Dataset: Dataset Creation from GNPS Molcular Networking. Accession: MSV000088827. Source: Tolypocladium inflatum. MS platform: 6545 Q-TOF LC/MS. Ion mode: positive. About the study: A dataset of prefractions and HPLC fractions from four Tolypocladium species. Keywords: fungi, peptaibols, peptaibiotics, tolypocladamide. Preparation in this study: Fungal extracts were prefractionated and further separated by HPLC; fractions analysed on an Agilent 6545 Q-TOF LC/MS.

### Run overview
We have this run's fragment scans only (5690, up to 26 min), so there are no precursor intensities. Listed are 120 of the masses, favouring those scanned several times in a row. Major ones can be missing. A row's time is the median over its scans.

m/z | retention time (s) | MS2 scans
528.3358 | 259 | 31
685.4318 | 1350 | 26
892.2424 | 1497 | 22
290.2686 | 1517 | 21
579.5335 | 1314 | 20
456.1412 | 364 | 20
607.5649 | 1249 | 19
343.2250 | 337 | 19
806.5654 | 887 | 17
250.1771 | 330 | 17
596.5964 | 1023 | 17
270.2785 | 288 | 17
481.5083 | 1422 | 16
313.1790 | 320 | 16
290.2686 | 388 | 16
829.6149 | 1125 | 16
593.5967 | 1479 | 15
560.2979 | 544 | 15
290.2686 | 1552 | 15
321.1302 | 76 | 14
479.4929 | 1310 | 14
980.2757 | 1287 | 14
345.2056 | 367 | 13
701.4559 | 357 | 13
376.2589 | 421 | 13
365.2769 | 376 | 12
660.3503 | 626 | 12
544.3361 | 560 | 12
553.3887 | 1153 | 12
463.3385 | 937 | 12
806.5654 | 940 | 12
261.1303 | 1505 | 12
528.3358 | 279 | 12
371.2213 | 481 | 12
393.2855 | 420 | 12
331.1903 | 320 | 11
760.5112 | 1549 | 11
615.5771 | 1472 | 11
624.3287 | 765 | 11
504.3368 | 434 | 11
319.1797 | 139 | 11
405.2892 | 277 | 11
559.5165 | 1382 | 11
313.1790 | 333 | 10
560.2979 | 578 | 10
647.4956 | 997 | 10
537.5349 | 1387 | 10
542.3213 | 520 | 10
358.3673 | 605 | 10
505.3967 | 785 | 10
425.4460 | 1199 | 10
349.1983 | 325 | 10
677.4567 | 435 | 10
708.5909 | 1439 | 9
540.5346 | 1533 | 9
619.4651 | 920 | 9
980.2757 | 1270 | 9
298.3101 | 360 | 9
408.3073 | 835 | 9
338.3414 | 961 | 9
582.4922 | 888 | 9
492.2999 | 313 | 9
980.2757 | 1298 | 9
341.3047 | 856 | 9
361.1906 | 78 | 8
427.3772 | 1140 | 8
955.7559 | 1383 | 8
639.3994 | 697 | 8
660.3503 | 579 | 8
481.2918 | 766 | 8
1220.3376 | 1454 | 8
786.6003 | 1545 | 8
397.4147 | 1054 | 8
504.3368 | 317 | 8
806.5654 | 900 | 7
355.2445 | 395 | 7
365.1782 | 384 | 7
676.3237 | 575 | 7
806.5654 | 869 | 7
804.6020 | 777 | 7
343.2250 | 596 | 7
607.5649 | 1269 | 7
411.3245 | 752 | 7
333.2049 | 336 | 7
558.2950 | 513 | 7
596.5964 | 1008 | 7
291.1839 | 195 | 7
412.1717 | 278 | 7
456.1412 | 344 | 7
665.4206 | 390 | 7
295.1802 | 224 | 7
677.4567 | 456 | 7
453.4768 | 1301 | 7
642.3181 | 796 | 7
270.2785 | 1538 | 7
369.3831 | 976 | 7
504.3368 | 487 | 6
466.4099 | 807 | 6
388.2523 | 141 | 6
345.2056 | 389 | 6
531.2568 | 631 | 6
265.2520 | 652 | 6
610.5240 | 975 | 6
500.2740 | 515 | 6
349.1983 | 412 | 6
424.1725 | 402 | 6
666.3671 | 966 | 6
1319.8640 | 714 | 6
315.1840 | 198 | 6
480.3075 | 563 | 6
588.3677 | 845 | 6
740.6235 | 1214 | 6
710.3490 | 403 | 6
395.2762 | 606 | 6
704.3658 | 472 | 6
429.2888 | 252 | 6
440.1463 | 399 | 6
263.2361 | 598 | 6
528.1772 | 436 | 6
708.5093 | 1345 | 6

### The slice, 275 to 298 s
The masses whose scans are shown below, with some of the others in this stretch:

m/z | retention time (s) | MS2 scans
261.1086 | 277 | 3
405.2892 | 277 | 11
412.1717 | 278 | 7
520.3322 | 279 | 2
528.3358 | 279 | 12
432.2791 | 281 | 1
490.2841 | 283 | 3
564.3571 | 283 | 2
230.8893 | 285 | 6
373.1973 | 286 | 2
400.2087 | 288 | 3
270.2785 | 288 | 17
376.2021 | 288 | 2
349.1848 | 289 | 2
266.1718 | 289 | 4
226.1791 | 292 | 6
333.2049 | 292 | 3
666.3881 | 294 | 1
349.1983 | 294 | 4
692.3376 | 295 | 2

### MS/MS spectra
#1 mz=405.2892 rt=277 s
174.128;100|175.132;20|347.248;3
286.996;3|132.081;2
The ion is C27H37N2O+. Estimated probability 0.96.
Assigned peaks: m/z 174.128 C12H16N+

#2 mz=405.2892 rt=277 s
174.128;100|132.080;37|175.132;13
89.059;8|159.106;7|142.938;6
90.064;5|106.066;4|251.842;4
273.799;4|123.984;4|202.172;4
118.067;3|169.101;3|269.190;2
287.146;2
Tentative composition C27H37N2O+. Estimated probability 0.78.
Assigned peaks: m/z 174.128 C12H16N+ | m/z 132.080 C9H10N+ | m/z 106.066 C7H8N+

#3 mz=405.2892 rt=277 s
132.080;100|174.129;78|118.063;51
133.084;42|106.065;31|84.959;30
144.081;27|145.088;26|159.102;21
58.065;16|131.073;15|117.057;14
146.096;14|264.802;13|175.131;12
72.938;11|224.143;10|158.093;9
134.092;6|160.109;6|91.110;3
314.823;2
Tentative composition C27H37N2O+. Estimated probability 0.69.
Assigned peaks: m/z 224.143 C16H18N+ | m/z 174.129 C12H16N+ | m/z 146.096 C10H12N+ | m/z 144.081 C10H10N+ | m/z 132.080 C9H10N+ | m/z 131.073 C9H9N+• | m/z 117.057 C8H7N+• | m/z 106.065 C7H8N+ | m/z 58.065 C3H8N+

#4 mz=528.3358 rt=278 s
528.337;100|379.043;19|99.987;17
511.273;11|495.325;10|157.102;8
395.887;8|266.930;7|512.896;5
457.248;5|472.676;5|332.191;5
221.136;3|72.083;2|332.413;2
Tentative composition C37H42N3+. This scan alone may not settle the call.

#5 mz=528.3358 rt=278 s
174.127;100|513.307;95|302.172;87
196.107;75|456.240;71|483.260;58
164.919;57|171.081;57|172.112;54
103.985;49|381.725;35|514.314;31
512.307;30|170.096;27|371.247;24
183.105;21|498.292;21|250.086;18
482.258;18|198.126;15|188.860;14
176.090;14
Tentative composition C37H42N3+. This scan alone may not settle the call. Much of the strong signal is not assigned to this ion.

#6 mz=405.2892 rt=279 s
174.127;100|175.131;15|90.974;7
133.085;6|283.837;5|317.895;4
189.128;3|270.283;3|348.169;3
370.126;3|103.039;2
Tentative composition C27H37N2O+. Estimated probability 0.68.
Assigned peaks: m/z 174.127 C12H16N+

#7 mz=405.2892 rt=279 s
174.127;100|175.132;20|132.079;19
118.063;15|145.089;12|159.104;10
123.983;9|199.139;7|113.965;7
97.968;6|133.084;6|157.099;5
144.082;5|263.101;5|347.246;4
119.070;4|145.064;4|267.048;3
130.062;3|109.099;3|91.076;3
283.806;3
Tentative composition C27H37N2O+. This scan alone may not settle the call.

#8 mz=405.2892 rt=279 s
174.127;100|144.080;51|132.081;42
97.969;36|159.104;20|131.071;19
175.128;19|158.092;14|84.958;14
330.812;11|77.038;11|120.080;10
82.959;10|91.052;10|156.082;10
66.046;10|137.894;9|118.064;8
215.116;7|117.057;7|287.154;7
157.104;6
C27H37N2O+; most likely C27H36N2O as [M+H]+. No structure assigned.

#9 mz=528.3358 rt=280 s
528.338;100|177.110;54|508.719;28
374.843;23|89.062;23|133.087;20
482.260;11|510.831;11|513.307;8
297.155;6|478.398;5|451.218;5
Tentative composition C37H42N3+. This scan alone may not settle the call. Much of the strong signal is not assigned to this ion.

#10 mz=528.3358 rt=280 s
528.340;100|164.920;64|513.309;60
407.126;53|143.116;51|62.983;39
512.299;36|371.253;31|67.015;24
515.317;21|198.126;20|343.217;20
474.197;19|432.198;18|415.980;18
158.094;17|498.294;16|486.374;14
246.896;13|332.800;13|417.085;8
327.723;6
Tentative composition C37H42N3+. This scan alone may not settle the call. Much of the strong signal is not assigned to this ion.

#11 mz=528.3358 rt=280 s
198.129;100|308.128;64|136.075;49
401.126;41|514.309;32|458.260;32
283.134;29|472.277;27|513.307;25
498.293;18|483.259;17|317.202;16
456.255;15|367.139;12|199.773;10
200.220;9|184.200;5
Tentative composition C37H42N3+. This scan alone may not settle the call.

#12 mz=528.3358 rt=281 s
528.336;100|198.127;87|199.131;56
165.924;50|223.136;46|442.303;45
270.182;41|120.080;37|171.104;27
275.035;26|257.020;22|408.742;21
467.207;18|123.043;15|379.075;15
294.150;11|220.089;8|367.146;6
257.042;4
Tentative composition C37H42N3+. This scan alone may not settle the call. Much of the strong signal is not assigned to this ion.

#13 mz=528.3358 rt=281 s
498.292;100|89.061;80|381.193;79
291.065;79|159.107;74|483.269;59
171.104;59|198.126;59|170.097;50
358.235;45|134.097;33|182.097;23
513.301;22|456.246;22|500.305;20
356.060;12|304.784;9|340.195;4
Tentative composition C37H42N3+. This scan alone may not settle the call.

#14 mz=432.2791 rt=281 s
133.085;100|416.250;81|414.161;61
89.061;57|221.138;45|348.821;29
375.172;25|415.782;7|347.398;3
Tentative composition C18H42NO10+. This scan alone may not settle the call.

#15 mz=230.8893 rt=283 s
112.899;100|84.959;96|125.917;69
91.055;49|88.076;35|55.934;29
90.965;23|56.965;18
Likely inorganic or metal-containing ion. This scan alone may not settle the call. Estimated probability 0.78.

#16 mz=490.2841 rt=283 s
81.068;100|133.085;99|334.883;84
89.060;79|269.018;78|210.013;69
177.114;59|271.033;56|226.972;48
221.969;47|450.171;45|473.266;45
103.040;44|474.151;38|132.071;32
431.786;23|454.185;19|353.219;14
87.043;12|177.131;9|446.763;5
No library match. Formula: undetermined. Low-mass fragments fit 103.040 C4H7O3+, 89.060 C4H9O2+. Possible markers: 89.060 (polyethylene glycol unit).

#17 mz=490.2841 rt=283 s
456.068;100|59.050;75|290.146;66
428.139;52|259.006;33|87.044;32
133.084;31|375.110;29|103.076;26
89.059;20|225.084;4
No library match. Formula: undetermined. Low-mass fragments fit 103.076 C5H11O2+, 87.044 C4H7O2+.

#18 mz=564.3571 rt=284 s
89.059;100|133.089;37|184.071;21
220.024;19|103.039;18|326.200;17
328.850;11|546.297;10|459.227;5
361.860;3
Tentative composition C24H54NO13+. This scan alone may not settle the call. Estimated probability 0.74.
Assigned peaks: m/z 103.039 C4H7O3+ | m/z 89.059 C4H9O2+

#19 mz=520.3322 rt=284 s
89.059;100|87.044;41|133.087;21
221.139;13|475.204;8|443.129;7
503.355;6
[M+NH4]+ of C22H46O12, probably undecaethylene glycol, OCCOCCOCCOCCOCCOCCOCCOCCOCCOCCOCCO. Estimated probability 0.90. Likely class: Organooxygen compounds. This scan alone may not settle the call.
Assigned peaks: m/z 221.139 C10H21O5+ from *CCOCCOCCOCCOCCO | m/z 133.087 C6H13O3+ from *CCOCCOCCO | m/z 89.059 C4H9O2+ from *CCOCCO | m/z 87.044 C4H7O2+
Possible structures for C22H46O12 [M+NH4]+ (probability): undecaethylene glycol, OCCOCCOCCOCCOCCOCCOCCOCCOCCOCCOCCO, p=90% | other, p=10%

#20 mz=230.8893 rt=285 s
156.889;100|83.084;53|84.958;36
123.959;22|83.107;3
Tentative composition C4HBrNaO5+. Much of the strong signal is not assigned to this ion.

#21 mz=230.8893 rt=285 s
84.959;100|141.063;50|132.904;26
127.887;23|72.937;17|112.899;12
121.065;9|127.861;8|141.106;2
Likely inorganic or metal-containing ion. This scan alone may not settle the call. Estimated probability 0.78.

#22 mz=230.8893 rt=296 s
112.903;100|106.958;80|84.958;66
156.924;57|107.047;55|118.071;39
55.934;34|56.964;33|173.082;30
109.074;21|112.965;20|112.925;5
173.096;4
Likely inorganic or metal-containing ion. Estimated probability 0.65.

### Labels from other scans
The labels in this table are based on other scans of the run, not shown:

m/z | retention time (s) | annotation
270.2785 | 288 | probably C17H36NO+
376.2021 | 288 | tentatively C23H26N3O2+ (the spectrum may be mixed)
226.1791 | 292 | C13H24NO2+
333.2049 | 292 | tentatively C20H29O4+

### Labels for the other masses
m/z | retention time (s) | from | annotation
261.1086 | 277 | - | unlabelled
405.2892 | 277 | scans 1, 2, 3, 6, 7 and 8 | probably C27H36N2O [M+H]+
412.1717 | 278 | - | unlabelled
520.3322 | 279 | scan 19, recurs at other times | likely undecaethylene glycol, C22H46O12 [M+NH4]+, usually a lab contaminant (perhaps background, or a peak's tail)
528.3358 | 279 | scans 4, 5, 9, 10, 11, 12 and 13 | tentatively C37H42N3+
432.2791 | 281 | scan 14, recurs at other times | tentatively C18H42NO10+ (perhaps background, or a peak's tail)
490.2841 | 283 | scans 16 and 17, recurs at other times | unlabelled (perhaps background, or a peak's tail)
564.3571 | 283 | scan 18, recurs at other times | tentatively C24H54NO13+ (perhaps background, or a peak's tail)
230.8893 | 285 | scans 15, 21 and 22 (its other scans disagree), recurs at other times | probably an inorganic or metal-containing ion (perhaps background, or a peak's tail)
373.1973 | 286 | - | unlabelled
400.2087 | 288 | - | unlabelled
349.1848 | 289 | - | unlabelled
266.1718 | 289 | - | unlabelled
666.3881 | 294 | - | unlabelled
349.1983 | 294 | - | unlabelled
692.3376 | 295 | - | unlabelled